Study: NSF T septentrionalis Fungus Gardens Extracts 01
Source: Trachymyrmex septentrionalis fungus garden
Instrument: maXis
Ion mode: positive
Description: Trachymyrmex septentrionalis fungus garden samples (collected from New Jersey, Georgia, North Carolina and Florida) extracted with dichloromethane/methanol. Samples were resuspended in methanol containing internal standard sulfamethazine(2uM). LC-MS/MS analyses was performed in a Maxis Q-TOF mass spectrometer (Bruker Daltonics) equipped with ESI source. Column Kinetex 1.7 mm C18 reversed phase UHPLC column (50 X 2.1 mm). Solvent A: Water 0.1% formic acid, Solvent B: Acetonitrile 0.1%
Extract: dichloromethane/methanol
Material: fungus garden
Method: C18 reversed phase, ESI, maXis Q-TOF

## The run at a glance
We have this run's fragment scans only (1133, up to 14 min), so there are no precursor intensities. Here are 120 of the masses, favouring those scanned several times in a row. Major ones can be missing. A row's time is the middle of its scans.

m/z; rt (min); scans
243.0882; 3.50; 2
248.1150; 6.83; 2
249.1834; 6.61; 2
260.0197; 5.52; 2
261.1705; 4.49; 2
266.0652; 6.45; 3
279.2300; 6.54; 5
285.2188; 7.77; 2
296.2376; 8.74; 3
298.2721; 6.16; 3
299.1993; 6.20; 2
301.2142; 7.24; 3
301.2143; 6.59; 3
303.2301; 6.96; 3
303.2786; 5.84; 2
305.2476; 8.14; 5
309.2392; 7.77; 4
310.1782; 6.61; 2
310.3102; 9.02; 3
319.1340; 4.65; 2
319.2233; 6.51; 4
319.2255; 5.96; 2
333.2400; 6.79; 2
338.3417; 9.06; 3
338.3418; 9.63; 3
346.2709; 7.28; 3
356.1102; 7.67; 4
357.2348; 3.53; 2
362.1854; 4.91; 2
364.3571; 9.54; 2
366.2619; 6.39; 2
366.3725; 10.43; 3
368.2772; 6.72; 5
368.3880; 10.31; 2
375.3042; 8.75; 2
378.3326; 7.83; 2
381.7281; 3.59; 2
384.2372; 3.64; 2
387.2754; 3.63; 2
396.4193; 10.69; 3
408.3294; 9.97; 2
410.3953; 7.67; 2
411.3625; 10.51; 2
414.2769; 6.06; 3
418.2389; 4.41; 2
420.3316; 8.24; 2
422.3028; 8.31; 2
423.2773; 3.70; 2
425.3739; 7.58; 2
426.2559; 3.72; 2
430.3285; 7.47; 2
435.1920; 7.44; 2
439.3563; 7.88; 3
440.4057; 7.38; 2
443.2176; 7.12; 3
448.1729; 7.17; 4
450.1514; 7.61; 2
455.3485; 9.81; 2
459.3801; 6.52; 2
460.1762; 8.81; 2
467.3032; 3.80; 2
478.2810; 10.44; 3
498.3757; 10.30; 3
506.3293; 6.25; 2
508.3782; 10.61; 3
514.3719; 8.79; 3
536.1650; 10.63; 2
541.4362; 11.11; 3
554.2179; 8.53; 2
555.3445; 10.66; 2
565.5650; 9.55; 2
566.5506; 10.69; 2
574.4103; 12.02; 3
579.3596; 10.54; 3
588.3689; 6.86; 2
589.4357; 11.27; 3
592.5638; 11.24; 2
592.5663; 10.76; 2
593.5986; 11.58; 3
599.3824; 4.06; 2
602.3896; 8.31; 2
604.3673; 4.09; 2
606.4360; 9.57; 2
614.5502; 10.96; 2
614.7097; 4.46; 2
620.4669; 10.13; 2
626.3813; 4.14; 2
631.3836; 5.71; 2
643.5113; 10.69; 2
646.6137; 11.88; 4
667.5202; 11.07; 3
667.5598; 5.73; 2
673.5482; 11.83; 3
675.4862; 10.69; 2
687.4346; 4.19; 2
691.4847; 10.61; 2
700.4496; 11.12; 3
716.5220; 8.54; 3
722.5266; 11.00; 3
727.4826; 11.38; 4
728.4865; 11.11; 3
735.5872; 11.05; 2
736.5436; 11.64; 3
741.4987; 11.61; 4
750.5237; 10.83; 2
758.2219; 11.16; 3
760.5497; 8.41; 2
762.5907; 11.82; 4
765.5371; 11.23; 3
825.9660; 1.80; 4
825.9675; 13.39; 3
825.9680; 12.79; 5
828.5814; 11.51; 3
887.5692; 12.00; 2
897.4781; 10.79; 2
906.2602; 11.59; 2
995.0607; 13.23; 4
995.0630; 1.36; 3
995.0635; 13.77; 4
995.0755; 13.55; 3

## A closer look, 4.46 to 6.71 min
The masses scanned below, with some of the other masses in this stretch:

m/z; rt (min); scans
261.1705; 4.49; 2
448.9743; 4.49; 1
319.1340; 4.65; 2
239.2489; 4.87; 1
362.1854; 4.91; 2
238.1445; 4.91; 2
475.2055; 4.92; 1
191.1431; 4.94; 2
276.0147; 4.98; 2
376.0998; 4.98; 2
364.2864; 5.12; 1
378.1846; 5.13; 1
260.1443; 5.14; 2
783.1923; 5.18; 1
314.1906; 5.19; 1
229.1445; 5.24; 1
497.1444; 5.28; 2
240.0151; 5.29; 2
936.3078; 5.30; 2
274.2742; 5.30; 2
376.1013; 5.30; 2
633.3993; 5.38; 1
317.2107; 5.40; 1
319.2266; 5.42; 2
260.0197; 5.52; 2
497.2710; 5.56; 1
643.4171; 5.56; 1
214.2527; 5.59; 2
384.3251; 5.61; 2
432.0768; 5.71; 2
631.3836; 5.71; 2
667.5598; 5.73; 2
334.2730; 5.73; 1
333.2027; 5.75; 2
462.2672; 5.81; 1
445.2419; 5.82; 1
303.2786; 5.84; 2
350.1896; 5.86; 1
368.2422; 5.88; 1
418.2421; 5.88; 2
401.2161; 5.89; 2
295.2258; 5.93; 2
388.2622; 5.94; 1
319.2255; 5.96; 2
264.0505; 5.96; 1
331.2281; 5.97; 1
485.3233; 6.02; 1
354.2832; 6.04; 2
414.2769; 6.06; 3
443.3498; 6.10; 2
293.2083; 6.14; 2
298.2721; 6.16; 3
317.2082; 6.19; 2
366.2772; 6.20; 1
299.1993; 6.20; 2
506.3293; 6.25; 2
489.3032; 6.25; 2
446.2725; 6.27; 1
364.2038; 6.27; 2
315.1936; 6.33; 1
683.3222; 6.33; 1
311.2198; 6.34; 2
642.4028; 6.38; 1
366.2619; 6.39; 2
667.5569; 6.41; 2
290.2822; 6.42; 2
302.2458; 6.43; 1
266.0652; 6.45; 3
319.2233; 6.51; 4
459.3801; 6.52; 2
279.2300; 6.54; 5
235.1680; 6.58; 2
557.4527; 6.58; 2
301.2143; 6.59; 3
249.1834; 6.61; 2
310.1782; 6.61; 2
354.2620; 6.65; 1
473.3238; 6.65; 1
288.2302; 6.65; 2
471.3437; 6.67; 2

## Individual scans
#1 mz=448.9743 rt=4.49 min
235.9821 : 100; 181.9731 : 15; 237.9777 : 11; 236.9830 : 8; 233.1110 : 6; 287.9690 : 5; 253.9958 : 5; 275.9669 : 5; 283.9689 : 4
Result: Reads as inorganic or metal-containing ion. (p = 0.65)

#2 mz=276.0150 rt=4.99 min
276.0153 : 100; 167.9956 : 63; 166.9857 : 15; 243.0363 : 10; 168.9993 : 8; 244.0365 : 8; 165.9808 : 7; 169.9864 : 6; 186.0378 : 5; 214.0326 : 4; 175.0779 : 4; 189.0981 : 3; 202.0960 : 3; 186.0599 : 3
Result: Best ion formula, uncertain: C13H10NO2S2+. This scan alone may not settle the call.

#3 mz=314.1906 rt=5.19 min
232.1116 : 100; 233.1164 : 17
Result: Best ion formula, uncertain: C23H24N+. (p = 0.54).
Peak formulas, by exact mass: 232.1116 C17H14N+ loss of C6H10

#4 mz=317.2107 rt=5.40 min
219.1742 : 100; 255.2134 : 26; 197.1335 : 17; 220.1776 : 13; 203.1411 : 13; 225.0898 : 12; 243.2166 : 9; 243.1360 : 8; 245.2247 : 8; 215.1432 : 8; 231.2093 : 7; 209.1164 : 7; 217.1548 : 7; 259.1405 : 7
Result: The ion is C20H29O3+. (p = 0.96).
Peak formulas, by exact mass: 209.1164 C12H17O3+ loss of C8H12; 215.1432 C15H19O+ loss of C5H10O2; 219.1742 C15H23O+ loss of C5H6O2

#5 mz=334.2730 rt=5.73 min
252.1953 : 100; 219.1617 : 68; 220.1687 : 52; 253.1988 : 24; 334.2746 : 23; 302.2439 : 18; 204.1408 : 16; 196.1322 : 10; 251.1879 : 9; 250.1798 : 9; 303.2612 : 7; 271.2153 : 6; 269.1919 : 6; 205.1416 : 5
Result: Likely formula C21H35NO2 ([M+H]+, ion C21H36NO2+). (p = 0.79).
Peak formulas, by exact mass: 196.1322 C11H18NO2+ loss of C10H18; 219.1617 C14H21NO+•; 220.1687 C14H22NO+ loss of C7H14O; 250.1798 C15H24NO2+ loss of C6H12; 252.1953 C15H26NO2+ loss of C6H10; 334.2746 precursor

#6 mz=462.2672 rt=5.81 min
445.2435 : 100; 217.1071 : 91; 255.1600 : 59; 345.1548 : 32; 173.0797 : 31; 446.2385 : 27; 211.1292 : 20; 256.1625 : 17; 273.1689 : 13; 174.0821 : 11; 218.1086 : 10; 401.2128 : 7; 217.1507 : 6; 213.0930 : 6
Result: The ion is C22H40NO9+. (p = 0.96). Class: Carboxylic acids and derivatives.
Peak formulas, by exact mass: 173.0797 C8H13O4+; 217.1071 C10H17O5+; 255.1600 C14H23O4+; 273.1689 C14H25O5+ loss of C8H15NO4; 345.1548 C16H25O8+ loss of C6H15NO; 445.2435 C22H37O9+ loss of NH3; 446.2385 C21H36NO9+ loss of CH4

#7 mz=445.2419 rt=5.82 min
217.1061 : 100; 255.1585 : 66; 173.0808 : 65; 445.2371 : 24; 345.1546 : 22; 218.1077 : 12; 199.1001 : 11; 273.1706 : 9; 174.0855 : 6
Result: The ion is C22H37O9+. Another ion of the same compound would help confirm this. (p = 0.90).
Peak formulas, by exact mass: 173.0808 C8H13O4+; 217.1061 C10H17O5+; 255.1585 C14H23O4+ loss of C8H14O5; 273.1706 C14H25O5+ loss of C8H12O4; 345.1546 C16H25O8+ loss of C6H12O

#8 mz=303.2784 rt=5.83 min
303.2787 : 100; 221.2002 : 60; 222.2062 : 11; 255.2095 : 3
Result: The ion is C20H35N2+. (p = 0.93).
Peak formulas, by exact mass: 221.2002 C14H25N2+ loss of C6H10; 303.2787 precursor

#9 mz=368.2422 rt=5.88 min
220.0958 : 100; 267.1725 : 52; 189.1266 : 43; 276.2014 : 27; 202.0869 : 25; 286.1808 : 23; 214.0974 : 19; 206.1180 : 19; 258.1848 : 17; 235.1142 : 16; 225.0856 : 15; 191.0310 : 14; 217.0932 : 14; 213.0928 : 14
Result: Best ion formula, uncertain: C20H34NO5+. Some main peaks are unassigned, so the spectrum may be mixed.

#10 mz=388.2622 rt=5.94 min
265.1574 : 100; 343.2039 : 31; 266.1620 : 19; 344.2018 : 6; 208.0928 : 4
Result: Best ion formula, uncertain: C27H34NO+. (p = 0.79).
Peak formulas, by exact mass: 265.1574 C19H21O+ loss of C8H13N; 343.2039 C25H27O+ loss of C2H7N; 344.2018 C24H26NO+ loss of C3H8

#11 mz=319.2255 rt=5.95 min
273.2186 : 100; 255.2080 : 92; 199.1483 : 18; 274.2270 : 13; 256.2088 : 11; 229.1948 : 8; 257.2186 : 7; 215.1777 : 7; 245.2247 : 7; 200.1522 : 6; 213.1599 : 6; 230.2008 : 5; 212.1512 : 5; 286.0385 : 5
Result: The ion is C20H31O3+. This scan alone may not settle the call.

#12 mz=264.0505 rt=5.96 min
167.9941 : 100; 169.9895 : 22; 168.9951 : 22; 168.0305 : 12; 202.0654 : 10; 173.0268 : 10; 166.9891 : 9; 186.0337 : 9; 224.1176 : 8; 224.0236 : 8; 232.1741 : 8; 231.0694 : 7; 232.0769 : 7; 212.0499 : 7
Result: Best ion formula, uncertain: C13H14NOS2+. This scan alone may not settle the call. (p = 0.73).
Candidates for C13H13NOS2 [M+H]+, with the chance of each: 2-(1,3-benzothiazol-2-ylsulfanyl)cyclohexan-1-one, O=C1CCCCC1Sc1nc2ccccc2s1, p=0.29; none of these, p=0.71
Peak formulas, by exact mass: 167.9941 C7H6NS2+ loss of C6H8O

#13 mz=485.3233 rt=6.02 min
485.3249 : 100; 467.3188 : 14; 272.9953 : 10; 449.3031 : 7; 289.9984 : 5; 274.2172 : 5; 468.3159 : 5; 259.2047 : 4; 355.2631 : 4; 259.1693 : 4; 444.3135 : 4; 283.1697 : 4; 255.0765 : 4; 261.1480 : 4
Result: Best ion formula, uncertain: C30H45O5+. This scan alone may not settle the call.

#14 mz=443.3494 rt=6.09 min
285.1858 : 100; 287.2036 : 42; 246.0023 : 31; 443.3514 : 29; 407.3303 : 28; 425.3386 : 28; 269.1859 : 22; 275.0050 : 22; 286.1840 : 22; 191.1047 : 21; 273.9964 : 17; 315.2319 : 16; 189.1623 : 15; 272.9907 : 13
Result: The ion is C29H47O3+. This scan alone may not settle the call. Some main peaks are unassigned, so the spectrum may be mixed.

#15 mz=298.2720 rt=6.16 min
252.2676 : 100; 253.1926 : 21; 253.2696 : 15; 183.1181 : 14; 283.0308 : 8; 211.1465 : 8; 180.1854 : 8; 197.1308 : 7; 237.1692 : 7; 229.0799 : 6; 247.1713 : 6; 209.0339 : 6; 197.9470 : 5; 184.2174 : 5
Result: The ion is C18H36NO2+. This scan alone may not settle the call. (p = 0.95).
Peak formulas, by exact mass: 252.2676 C17H34N+ loss of CH2O2

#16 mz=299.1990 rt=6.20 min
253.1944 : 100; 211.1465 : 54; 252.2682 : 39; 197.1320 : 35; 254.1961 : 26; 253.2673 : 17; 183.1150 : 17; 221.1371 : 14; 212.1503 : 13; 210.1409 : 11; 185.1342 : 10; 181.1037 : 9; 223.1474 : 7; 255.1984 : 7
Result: The ion is C20H27O2+. This scan alone may not settle the call.

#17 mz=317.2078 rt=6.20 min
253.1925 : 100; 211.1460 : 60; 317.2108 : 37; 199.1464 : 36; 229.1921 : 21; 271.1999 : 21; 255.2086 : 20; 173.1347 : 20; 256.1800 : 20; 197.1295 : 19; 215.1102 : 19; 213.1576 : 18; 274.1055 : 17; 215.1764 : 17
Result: Best ion formula, uncertain: C18H30NaO3+. This scan alone may not settle the call. (p = 0.81).
Peak formulas, by exact mass: 256.1800 C16H25NaO+•; 317.2108 precursor

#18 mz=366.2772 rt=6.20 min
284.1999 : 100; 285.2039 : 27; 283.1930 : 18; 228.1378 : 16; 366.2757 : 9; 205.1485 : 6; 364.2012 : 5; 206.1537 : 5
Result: Candidate ion formulas, none certain: C25H36NO+ 0.24. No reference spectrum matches.

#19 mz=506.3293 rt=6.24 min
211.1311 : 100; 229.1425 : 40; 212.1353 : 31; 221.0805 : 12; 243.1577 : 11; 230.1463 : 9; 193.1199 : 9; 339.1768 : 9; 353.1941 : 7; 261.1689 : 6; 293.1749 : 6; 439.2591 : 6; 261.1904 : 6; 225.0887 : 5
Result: Best ion formula, uncertain: C25H48NO9+. This scan alone may not settle the call.

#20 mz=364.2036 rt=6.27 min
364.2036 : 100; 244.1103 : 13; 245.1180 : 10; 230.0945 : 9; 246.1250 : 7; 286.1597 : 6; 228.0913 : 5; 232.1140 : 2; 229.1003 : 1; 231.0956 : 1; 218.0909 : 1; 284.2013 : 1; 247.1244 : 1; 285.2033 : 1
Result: Best ion formula, uncertain: C27H26N+. This scan alone may not settle the call.

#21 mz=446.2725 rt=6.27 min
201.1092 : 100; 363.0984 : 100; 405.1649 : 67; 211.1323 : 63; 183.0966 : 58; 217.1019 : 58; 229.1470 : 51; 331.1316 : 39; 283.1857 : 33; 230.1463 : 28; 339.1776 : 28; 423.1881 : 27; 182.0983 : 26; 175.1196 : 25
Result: Best ion formula, uncertain: C22H40NO8+. This scan alone may not settle the call. Some main peaks are unassigned, so the spectrum may be mixed.

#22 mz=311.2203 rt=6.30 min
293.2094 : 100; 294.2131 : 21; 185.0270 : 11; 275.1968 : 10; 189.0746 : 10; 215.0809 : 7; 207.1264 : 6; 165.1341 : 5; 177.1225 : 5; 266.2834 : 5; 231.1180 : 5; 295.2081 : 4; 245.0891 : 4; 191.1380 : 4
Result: Best ion formula, uncertain: C18H31O4+. This scan alone may not settle the call.

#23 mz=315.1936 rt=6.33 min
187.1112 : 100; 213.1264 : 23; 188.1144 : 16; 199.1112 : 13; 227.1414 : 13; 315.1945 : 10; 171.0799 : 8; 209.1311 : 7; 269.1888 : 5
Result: 1,4a-dimethyl-9-oxo-7-propan-2-yl-3,4,10,10a-tetrahydro-2H-phenanthrene-1-carboxylic acid, C20H26O3, [M+H]+, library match (level 2). SMILES CC(C)c1ccc2c(c1)C(=O)CC1C(C)(C(=O)O)CCCC21C Isomers are not excluded. Belongs to Lipids and lipid-like molecules > Prenol lipids.
Peak formulas, by exact mass: 171.0799 C12H11O+ loss of C8H16O2; 187.1112 C13H15O+ loss of C7H12O2; 199.1112 C14H15O+ loss of C6H12O2; 213.1264 C15H17O+ loss of C5H10O2; 269.1888 C19H25O+ loss of CH2O2; 315.1945 precursor

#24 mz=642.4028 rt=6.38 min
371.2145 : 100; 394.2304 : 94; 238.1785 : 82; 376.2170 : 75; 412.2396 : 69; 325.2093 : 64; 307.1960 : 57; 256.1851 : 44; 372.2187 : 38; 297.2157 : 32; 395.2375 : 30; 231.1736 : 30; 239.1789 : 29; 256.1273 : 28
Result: [M+H]+ of C31H55N5O9; a weak lead is Stephensiolide D, CCCCCCCCCC(=O)NC1C(=O)NC(CO)C(=O)NC(CO)C(=O)NC(C(C)C)C(=O)NC(C(C)CC)C(=O)OC1C or something close to it. (p = 0.51).
Candidates for C31H55N5O9 [M+H]+, with the chance of each: Stephensiolide D, CCCCCCCCCC(=O)NC1C(=O)NC(CO)C(=O)NC(CO)C(=O)NC(C(C)C)C(=O)NC(C(C)CC)C(=O)OC1C, p=0.35; none of these, p=0.65
Peak formulas, by exact mass: 231.1736 C16H23O+; 238.1785 C12H22N4O+•; 307.1960 C12H27N4O5+; 376.2170 C15H30N5O6+; 394.2304 C15H32N5O7+; 395.2375 C17H35N2O8+; 412.2396 C15H34N5O8+

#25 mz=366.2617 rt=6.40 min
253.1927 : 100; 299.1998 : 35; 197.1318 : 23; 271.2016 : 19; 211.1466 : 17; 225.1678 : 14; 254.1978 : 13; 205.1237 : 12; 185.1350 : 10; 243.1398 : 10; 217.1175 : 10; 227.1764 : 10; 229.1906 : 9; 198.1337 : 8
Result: The ion is C21H36NO4+. This scan alone may not settle the call.

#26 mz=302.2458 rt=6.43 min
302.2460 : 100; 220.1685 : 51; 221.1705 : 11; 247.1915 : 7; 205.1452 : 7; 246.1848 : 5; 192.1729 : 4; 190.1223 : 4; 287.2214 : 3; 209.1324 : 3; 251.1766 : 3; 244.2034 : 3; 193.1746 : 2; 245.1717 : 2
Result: Best ion formula, uncertain: C20H32NO+. This scan alone may not settle the call. (p = 0.90).
Peak formulas, by exact mass: 190.1223 C12H16NO+ loss of C8H16; 205.1452 C13H19NO+•; 220.1685 C14H22NO+ loss of C6H10; 246.1848 C16H24NO+ loss of C4H8; 302.2460 precursor

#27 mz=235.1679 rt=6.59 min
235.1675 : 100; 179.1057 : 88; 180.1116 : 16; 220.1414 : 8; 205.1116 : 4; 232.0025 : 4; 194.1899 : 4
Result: Neutral losses: C4H8 to 179.1057. Candidate ion formulas, none certain: C15H23O2+ 0.18. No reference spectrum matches.

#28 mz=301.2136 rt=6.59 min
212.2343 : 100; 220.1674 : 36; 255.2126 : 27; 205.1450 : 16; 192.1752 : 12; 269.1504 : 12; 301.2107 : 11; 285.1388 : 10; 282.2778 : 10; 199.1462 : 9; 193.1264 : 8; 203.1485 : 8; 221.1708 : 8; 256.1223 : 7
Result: Best ion formula, uncertain: C18H30NaO2+. This scan alone may not settle the call. Some main peaks are unassigned, so the spectrum may be mixed.

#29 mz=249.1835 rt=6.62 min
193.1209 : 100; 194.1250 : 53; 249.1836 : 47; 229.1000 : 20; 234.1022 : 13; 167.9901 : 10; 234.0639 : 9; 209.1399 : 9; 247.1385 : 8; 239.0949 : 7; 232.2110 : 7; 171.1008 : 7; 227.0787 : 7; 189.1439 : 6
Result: The ion is C16H25O2+. This scan alone may not settle the call.

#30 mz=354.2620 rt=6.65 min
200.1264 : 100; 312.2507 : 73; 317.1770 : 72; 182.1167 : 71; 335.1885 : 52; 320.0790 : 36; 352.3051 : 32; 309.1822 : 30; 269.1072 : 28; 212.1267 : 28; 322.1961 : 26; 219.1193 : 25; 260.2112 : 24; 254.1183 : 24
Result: The ion is C20H36NO4+. This scan alone may not settle the call. Some main peaks are unassigned, so the spectrum may be mixed.

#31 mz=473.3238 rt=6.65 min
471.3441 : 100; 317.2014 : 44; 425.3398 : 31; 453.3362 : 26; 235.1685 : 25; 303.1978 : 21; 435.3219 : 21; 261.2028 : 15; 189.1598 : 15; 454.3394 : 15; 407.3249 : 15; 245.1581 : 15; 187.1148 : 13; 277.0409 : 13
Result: Best ion formula, uncertain: C29H45O5+. This scan alone may not settle the call. Some main peaks are unassigned, so the spectrum may be mixed.

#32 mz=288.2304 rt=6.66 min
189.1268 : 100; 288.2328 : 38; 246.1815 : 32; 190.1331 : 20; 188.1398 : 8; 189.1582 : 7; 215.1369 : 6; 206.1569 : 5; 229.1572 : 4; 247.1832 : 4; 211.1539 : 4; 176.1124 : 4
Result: Best ion formula, uncertain: C19H30NO+. This scan alone may not settle the call. (p = 0.73).
Peak formulas, by exact mass: 189.1268 C13H17O+ loss of C6H13N; 288.2328 precursor

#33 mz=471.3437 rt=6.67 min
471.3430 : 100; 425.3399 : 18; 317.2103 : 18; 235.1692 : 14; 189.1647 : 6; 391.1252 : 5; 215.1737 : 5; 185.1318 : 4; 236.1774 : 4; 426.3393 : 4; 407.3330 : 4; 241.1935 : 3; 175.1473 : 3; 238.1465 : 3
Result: No confident formula. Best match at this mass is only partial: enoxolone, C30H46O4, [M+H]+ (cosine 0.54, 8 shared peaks).

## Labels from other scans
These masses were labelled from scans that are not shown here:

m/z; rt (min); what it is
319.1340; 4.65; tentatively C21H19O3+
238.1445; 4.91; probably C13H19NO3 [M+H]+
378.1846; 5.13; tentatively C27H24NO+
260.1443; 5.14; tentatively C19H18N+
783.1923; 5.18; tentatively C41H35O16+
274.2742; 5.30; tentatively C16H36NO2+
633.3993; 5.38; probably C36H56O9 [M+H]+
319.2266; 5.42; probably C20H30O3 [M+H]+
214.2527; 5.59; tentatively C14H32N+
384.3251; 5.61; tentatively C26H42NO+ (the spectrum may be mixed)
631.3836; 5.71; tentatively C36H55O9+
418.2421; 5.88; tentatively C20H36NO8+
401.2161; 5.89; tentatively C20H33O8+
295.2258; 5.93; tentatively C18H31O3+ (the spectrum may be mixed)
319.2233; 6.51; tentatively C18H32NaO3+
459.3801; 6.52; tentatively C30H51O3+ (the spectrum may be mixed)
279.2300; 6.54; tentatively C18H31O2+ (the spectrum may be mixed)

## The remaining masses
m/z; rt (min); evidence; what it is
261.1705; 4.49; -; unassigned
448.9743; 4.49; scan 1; probably an inorganic or metal-containing ion
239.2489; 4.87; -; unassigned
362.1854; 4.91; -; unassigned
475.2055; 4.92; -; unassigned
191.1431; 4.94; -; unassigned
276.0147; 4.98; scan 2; tentatively C13H10NO2S2+
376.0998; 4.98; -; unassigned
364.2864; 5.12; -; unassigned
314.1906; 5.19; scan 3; tentatively C23H24N+
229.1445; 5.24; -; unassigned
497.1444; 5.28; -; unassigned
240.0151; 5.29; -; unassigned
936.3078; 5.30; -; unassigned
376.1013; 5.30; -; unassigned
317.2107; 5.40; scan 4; C20H29O3+
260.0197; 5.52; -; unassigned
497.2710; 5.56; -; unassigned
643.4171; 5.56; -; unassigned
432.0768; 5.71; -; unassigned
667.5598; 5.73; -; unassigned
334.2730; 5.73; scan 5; probably C21H35NO2 [M+H]+
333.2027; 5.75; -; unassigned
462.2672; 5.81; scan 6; C22H40NO9+
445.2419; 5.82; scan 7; probably C22H37O9+
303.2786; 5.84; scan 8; C20H35N2+
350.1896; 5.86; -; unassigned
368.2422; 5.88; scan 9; tentatively C20H34NO5+ (the spectrum may be mixed)
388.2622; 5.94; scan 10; tentatively C27H34NO+
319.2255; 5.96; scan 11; probably C20H31O3+
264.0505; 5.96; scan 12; tentatively C13H14NOS2+
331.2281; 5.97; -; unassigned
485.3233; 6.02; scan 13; tentatively C30H45O5+
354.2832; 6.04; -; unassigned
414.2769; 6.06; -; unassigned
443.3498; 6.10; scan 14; probably C29H47O3+ (the spectrum may be mixed)
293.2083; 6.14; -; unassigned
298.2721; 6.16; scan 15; probably C18H36NO2+
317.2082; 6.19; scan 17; tentatively C18H30NaO3+
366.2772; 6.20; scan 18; unassigned
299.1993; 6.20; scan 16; probably C20H27O2+
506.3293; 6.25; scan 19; tentatively C25H48NO9+
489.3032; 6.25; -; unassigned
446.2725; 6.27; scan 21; tentatively C22H40NO8+ (the spectrum may be mixed)
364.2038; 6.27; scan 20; tentatively C27H26N+
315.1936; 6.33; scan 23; putatively 1,4a-dimethyl-9-oxo-7-propan-2-yl-3,4,10,10a-tetrahydro-2H-phenanthrene-1-carboxylic acid, C20H26O3 [M+H]+
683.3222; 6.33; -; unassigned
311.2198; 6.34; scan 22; tentatively C18H31O4+
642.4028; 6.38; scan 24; tentatively Stephensiolide D or an isomer, C31H55N5O9 [M+H]+
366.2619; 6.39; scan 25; probably C21H36NO4+
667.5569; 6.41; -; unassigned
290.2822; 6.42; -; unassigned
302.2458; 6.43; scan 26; tentatively C20H32NO+
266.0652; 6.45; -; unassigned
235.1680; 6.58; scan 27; unassigned
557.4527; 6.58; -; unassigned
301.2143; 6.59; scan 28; tentatively C18H30NaO2+ (the spectrum may be mixed)
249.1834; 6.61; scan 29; probably C16H25O2+
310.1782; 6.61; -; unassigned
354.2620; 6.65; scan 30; probably C20H36NO4+ (the spectrum may be mixed)
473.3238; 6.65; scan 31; tentatively C29H45O5+ (the spectrum may be mixed)
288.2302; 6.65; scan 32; tentatively C19H30NO+
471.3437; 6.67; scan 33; unassigned